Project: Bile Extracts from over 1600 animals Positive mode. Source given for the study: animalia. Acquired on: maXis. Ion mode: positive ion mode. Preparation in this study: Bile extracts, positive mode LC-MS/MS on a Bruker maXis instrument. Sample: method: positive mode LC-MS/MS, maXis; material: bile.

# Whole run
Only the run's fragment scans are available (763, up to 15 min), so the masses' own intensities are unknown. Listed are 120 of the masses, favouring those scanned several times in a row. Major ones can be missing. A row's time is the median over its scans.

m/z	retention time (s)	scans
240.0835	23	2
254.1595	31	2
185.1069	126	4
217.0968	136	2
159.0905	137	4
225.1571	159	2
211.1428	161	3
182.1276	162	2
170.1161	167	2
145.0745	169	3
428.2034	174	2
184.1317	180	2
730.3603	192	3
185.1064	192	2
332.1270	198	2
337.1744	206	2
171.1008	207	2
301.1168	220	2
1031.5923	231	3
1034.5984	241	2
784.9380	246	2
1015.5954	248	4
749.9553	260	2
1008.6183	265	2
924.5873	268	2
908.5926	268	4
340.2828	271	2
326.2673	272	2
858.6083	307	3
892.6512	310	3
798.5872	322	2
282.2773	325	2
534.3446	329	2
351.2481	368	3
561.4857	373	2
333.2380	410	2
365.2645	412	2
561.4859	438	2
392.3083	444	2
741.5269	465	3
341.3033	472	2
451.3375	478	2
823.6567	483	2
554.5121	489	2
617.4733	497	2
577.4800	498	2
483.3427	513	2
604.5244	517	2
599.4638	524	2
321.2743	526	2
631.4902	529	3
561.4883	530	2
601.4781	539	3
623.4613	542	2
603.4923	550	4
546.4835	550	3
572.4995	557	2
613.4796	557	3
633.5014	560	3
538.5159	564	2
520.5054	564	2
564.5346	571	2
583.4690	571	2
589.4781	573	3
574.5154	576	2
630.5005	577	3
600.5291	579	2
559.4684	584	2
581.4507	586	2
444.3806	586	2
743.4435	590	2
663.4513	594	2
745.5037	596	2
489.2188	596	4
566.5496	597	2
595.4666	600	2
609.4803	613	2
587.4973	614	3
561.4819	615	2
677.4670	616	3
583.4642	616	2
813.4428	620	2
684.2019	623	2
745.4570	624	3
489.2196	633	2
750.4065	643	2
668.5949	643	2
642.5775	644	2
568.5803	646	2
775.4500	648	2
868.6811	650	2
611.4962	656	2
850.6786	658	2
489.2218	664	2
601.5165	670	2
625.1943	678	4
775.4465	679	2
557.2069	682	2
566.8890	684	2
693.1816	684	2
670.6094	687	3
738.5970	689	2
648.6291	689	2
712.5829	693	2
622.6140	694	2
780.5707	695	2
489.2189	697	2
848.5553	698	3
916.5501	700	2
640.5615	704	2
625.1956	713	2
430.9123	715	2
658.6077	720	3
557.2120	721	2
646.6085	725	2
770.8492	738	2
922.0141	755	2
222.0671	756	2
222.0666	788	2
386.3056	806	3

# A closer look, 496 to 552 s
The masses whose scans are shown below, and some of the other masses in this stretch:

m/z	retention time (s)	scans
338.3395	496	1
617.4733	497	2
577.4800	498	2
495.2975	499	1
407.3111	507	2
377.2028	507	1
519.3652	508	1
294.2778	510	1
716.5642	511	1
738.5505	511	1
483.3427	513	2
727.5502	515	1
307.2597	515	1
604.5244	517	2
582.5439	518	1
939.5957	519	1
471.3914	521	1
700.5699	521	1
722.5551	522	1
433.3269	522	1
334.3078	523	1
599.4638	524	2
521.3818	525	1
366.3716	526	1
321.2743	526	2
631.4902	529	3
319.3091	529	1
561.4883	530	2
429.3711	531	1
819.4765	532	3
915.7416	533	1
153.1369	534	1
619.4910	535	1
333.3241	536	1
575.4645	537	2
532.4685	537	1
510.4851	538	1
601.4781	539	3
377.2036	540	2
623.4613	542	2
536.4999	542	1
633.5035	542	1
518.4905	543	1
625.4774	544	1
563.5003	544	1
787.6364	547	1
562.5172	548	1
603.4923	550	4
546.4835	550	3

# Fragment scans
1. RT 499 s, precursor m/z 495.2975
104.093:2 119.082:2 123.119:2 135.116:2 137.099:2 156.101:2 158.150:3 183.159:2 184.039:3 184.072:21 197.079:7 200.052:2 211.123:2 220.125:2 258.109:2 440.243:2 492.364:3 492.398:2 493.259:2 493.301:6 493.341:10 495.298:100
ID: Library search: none. Formula: undetermined. Low-mass fragments fit 135.116 C10H15+.

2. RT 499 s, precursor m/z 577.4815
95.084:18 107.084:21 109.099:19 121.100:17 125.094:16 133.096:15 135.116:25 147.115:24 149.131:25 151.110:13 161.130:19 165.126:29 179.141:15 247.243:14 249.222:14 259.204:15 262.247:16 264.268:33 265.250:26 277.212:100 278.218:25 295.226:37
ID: Tentative composition C36H65O5+. Confidence 0.54.
Annotated peaks: 95.084: C7H11+ | 107.084: C8H11+ | 109.099: C8H13+ | 121.100: C9H13+ | 125.094: C8H13O+ | 135.116: C10H15+ | 147.115: C11H15+ | 149.131: C11H17+ | 151.110: C10H15O+ | 161.130: C12H17+ | 165.126: C11H17O+ | 179.141: C12H19O+ | 249.222: C17H29O+ | 259.204: C18H27O+ | 265.250: C18H33O+ | 277.212: C18H29O2+ | 295.226: C18H31O3+

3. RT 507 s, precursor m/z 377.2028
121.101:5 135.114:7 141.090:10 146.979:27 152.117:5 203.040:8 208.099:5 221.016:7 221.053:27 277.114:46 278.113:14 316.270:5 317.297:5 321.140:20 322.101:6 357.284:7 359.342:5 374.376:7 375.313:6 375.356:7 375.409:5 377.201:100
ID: Likely formula C16H35O6P ([M+Na]+, ion C16H35NaO6P+). Confidence 0.92. Likely class: Organic phosphoric acids and derivatives.
Annotated peaks: 121.101: C9H13+ | 141.090: C8H13O2+ | 146.979: C2H5NaO4P+ | 221.016: C5H11NaO6P+ | 221.053: C6H15NaO5P+ | 277.114: C10H23NaO5P+ | 321.140: C12H27NaO6P+ (C4H8 lost) | 377.201: C16H35NaO6P+ precursor
Candidates for C16H35O6P [M+Na]+, with the chance of each: 22% CCCCOCCOP(=O)(OCCCC)OCCOCCCC (in silico) | 78% other

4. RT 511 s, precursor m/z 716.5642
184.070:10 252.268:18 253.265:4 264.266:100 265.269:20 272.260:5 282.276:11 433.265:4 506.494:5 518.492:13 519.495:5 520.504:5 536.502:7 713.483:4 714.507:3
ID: Likely formula C40H77NO9 ([M+H]+, ion C40H78NO9+). Confidence 0.98.
Annotated peaks: 252.268: C17H34N+ | 264.266: C18H34N+ | 282.276: C18H36NO+ | 506.494: C33H64NO2+ | 518.492: C34H64NO2+ | 520.504: C34H66NO2+ | 536.502: C34H66NO3+

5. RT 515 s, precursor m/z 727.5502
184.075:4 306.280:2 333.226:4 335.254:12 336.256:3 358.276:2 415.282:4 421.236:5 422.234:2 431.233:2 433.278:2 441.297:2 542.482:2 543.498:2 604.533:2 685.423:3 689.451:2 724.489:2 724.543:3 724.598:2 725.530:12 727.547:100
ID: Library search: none. Formula: undetermined.

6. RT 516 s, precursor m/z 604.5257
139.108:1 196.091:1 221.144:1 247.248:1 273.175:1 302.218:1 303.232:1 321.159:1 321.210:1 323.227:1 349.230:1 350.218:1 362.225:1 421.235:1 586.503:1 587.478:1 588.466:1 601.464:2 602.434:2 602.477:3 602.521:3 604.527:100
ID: The ion is C36H71NNaO4+. This ion alone may not settle the call.

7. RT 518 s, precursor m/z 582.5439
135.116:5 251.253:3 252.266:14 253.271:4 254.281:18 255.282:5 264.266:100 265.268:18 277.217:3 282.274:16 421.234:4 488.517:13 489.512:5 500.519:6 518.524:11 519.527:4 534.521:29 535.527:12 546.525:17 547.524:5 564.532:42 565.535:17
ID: Likely formula C36H71NO4 ([M+H]+, ion C36H72NO4+). Confidence 0.94.
Annotated peaks: 135.116: C10H15+ | 252.266: C17H34N+ | 254.281: C17H36N+ | 264.266: C18H34N+ | 282.274: C18H36NO+ | 488.517: C34H66N+ (C2H6O4 lost) | 500.519: C35H66N+ | 518.524: C35H68NO+ (CH2O2 + H2O lost) | 534.521: C35H68NO2+ (CH4O2 lost) | 546.525: C36H68NO2+ (2 H2O lost) | 564.532: C36H70NO3+ (H2O lost)

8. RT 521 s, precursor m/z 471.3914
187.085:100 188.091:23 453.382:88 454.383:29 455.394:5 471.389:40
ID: Likely formula C30H50N2O2 ([M+H]+, ion C30H51N2O2+). Confidence 0.79.
Annotated peaks: 187.085: C11H11N2O+ | 453.382: C30H49N2O+ (H2O lost) | 471.389: C30H51N2O2+ precursor

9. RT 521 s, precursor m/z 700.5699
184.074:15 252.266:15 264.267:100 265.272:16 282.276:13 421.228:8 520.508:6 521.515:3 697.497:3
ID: Level 3: HexCer 18:1;O2/16:0 | C40H77NO8 | [M+H]+.
Annotated peaks: 252.266: C17H34N+ | 264.267: C18H34N+ | 282.276: C18H36NO+ | 520.508: C34H66NO2+

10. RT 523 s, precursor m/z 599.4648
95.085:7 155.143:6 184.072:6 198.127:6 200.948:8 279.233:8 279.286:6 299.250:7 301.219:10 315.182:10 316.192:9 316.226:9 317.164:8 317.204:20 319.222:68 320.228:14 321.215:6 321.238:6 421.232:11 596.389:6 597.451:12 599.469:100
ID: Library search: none. Formula: undetermined. Low-mass fragments fit 95.085 C7H11+.

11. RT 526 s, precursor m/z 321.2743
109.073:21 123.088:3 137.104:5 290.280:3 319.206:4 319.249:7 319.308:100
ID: Tentative composition C19H38NaO2+. This ion alone may not settle the call. Much of the strong signal is not assigned to this ion.

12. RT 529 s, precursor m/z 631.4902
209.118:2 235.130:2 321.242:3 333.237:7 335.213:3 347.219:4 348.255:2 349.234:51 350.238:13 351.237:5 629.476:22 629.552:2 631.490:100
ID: Tentative composition C39H67O6+. A better scan would help confirm this. Confidence 0.73.
Annotated peaks: 321.242: C20H33O3+ | 333.237: C21H33O3+ | 347.219: C21H31O4+ | 349.234: C21H33O4+ | 631.490: C39H67O6+ precursor

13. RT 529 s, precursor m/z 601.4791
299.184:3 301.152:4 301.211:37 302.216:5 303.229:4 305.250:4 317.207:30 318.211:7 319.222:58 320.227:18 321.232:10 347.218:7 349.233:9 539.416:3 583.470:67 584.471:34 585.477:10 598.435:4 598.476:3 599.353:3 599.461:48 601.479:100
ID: Likely formula C36H66O5 ([M+Na]+, ion C36H66NaO5+). A better scan would help confirm this. Confidence 0.80.
Annotated peaks: 299.184: C16H27O5+ | 347.218: C19H32NaO4+ | 583.470: C36H64NaO4+ (H2O lost) | 601.479: C36H66NaO5+ precursor
Candidates for C36H66O5 [M+Na]+, with the chance of each: 16% CCCCCCC(O)CC=CCCCCCCCC(=O)OC(=O)CCCCCCCC=CCC(O)CCCCCC | 8% CCCCCCC(O)CC=CCCCCCCCC(=O)OC(CC=CCCCCCCCC(=O)O)CCCCCC | 4% CCCCCCC(CC=CCCCCCCCC(=O)O)OC(CC=CCCCCCCCC(=O)O)CCCCCC | 4% CCCCCC=CCC(CCCCCCCCC(=O)O)OC(CC=CCCCCC)CCCCCCCCC(=O)O | 4% 10-[(Z)-10-hydroxyoctadec-12-enoyl]oxyoctadec-12-enoic acid, CCCCCC=CCC(O)CCCCCCCCC(=O)OC(CC=CCCCCC)CCCCCCCCC(=O)O | 64% other

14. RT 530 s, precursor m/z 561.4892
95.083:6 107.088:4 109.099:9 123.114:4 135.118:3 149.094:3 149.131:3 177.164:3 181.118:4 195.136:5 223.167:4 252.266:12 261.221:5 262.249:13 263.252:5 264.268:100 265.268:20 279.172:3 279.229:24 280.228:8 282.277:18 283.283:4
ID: Tentative composition C36H65O4+. The call may need more than this one scan. Much of the strong signal is not assigned to this ion.

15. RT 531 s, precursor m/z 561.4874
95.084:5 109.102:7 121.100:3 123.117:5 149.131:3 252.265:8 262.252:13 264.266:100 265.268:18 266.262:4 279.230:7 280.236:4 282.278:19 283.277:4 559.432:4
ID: Tentative composition C36H65O4+. The call may need more than this one scan. Much of the strong signal is not assigned to this ion.

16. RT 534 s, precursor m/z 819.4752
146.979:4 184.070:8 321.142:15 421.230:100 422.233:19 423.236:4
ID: The ion is C36H78NaO14P2+. Confidence 0.97.

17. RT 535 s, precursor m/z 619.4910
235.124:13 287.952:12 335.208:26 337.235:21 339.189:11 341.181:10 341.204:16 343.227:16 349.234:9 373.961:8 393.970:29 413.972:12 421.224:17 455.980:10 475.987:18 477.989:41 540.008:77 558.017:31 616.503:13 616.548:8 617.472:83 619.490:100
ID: Tentative composition C36H68NaO6+. This ion alone may not settle the call. Much of the strong signal is not assigned to this ion.

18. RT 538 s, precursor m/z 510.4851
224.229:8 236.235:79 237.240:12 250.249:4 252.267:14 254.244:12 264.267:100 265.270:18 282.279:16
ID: ceramide; Cer 32:1;O2; C32H63NO3; [M+H]+.
Annotated peaks: 236.235: C16H30N+ | 250.249: C17H32N+ | 252.267: C17H34N+ | 254.244: C16H32NO+ | 264.267: C18H34N+ | 282.279: C18H36NO+

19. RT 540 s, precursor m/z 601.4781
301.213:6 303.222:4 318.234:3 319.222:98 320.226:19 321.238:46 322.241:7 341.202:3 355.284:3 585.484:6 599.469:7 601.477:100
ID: Likely formula C36H66O5 ([M+Na]+, ion C36H66NaO5+). Confidence 0.85. Likely class: Fatty Acyls.
Candidates for C36H66O5 [M+Na]+, with the chance of each: 23% CCCCCCC(O)CC=CCCCCCCCC(=O)OC(=O)CCCCCCCC=CCC(O)CCCCCC | 10% CCCCCCC(O)CC=CCCCCCCCC(=O)OC(CC=CCCCCCCCC(=O)O)CCCCCC | 6% CCCCCCC(CC=CCCCCCCCC(=O)O)OC(CC=CCCCCCCCC(=O)O)CCCCCC | 5% CCCCCC=CCC(CCCCCCCCC(=O)O)OC(CC=CCCCCC)CCCCCCCCC(=O)O | 5% 10-[(Z)-10-hydroxyoctadec-12-enoyl]oxyoctadec-12-enoic acid, CCCCCC=CCC(O)CCCCCCCCC(=O)OC(CC=CCCCCC)CCCCCCCCC(=O)O | 51% other

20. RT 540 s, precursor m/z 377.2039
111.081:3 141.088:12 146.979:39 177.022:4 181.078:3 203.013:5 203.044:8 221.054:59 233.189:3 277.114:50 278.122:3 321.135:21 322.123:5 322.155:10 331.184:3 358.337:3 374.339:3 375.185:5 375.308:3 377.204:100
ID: Likely formula C16H35O6P ([M+Na]+, ion C16H35NaO6P+). Confidence 0.97.
Annotated peaks: 111.081: C7H11O+ | 141.088: C6H14NaO2+ | 146.979: C2H5NaO4P+ | 221.054: C6H15NaO5P+ | 277.114: C10H23NaO5P+ | 377.204: C16H35NaO6P+ precursor
Candidates for C16H35O6P [M+Na]+, with the chance of each: 22% CCCCOCCOP(=O)(OCCCC)OCCOCCCC (in silico) | 78% other

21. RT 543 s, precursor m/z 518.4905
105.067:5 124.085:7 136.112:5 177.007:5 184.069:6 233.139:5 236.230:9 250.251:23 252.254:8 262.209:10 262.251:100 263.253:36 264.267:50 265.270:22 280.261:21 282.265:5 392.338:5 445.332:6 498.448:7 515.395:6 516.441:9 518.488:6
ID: Level 3: Cer 34:2;O2 | C34H65NO3 | [M+H-H2O]+.
Annotated peaks: 105.067: C8H9+ | 136.112: C9H14N+ | 250.251: C17H32N+ | 262.251: C18H32N+ | 264.267: C18H34N+ | 280.261: C18H34NO+ | 518.488: C34H64NO2+ precursor

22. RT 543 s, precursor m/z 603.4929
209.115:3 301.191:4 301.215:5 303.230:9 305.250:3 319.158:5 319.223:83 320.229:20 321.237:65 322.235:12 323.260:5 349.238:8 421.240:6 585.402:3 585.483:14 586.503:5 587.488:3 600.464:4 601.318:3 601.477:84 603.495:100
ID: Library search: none. Tentative formulas, best first: C33H67N2O7+, score 0.34. Mass differences fit H2O to 585.483.

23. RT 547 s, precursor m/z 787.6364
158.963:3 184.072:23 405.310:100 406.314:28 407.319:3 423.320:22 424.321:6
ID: The ion is C54H84NaO2+. Confidence 1.00. Likely class: Steroids and steroid derivatives.

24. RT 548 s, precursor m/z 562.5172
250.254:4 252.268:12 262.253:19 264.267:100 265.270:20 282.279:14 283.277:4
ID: Lipid: Cer 18:1;O2/18:2 (C36H67NO3, [M+H]+).
Annotated peaks: 252.268: C17H34N+ | 262.253: C18H32N+ | 264.267: C18H34N+ | 282.279: C18H36NO+

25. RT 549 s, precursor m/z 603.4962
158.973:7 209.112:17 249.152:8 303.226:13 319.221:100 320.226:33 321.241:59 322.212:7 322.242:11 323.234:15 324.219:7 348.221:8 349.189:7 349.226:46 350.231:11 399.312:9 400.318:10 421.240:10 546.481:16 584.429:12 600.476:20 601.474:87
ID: Tentative composition C38H67O5+.

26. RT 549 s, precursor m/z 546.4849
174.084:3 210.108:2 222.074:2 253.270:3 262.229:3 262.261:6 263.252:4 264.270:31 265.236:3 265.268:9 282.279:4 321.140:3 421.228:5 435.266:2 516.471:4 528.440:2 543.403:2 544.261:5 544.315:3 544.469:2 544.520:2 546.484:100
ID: Tentative composition C33H65NNaO3+. This ion alone may not settle the call.

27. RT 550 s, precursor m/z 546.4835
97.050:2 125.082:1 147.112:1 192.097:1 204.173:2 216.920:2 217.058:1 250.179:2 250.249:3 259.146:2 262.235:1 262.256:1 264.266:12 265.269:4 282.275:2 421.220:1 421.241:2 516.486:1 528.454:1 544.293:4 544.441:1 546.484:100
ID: Tentatively the lipid Cer 33:1;O2 (C33H65NO3, [M+Na]+). This ion alone may not settle the call. Confidence 0.51.
Annotated peaks: 192.097: C9H15NNaO2+ | 204.173: C14H22N+ | 262.235: C14H32NO3+ | 282.275: C18H36NO+ | 546.484: C33H65NNaO3+ precursor

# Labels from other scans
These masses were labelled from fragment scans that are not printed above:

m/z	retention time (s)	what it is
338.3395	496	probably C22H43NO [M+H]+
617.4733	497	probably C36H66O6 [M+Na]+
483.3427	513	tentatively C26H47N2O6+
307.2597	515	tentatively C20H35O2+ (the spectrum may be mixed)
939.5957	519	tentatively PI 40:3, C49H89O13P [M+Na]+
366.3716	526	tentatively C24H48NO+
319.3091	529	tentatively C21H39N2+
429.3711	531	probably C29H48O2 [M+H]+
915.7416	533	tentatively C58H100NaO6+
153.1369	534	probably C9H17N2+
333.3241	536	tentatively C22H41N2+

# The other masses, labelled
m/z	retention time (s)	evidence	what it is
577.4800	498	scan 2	tentatively C36H65O5+
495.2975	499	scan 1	unassigned
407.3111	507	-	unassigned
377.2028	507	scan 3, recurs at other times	probably C16H35O6P [M+Na]+ (perhaps background, or a peak's tail)
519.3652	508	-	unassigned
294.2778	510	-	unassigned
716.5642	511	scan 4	probably C40H77NO9 [M+H]+
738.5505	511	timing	probably [M+Na]+ of the molecule that gives 716.5642 (C40H77NO9)
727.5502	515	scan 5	unassigned
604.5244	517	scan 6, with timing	probably [M+Na]+ of the molecule that gives 582.5439 (C36H71NO4)
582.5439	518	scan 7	probably C36H71NO4 [M+H]+
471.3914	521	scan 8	probably C30H50N2O2 [M+H]+
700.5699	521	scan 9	HexCer 18:1;O2/16:0, C40H77NO8 [M+H]+
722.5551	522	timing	probably [M+Na]+ of the molecule that gives 700.5699 (HexCer 18:1;O2/16:0)
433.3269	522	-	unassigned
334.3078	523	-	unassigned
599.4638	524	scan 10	unassigned
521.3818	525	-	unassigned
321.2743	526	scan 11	tentatively C19H38NaO2+ (the spectrum may be mixed)
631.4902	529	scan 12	tentatively C39H67O6+
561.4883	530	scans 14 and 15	tentatively C36H65O4+ (the spectrum may be mixed)
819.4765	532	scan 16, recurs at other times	C36H78NaO14P2+ (perhaps background, or a peak's tail)
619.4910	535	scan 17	tentatively C36H68NaO6+ (the spectrum may be mixed)
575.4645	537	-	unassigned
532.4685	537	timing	probably [M+Na]+ of the molecule that gives 510.4851 (Cer 32:1;O2)
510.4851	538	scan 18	Cer 32:1;O2, C32H63NO3 [M+H]+
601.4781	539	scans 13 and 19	probably C36H66O5 [M+Na]+
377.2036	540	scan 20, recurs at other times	probably C16H35O6P [M+Na]+ (perhaps background, or a peak's tail)
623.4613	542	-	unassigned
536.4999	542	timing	probably [M+H]+ of the molecule that gives 518.4905 (Cer 34:2;O2)
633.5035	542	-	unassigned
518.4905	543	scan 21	Cer 34:2;O2, C34H65NO3 [M+H-H2O]+
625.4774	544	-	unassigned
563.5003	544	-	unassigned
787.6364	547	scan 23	C54H84NaO2+
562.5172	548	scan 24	Cer 18:1;O2/18:2, C36H67NO3 [M+H]+
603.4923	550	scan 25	tentatively C38H67O5+
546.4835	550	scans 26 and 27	tentatively Cer 33:1;O2, C33H65NO3 [M+Na]+

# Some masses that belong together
- At 511 s, 2 masses probably come from one molecule, C40H77NO9: 716.5642 [M+H]+ and 738.5505 [M+Na]+.
- At 518 s, 2 masses probably come from one molecule, C36H71NO4: 582.5439 [M+H]+ and 604.5244 [M+Na]+.
- At 521 s, 2 masses probably come from one molecule, HexCer 18:1;O2/16:0 (C40H77NO8): 700.5699 [M+H]+ and 722.5551 [M+Na]+.
- At 538 s, 2 masses probably come from one molecule, Cer 32:1;O2 (C32H63NO3): 510.4851 [M+H]+ and 532.4685 [M+Na]+.
- At 543 s, 2 masses probably come from one molecule, Cer 34:2;O2 (C34H65NO3): 518.4905 [M+H-H2O]+ and 536.4999 [M+H]+.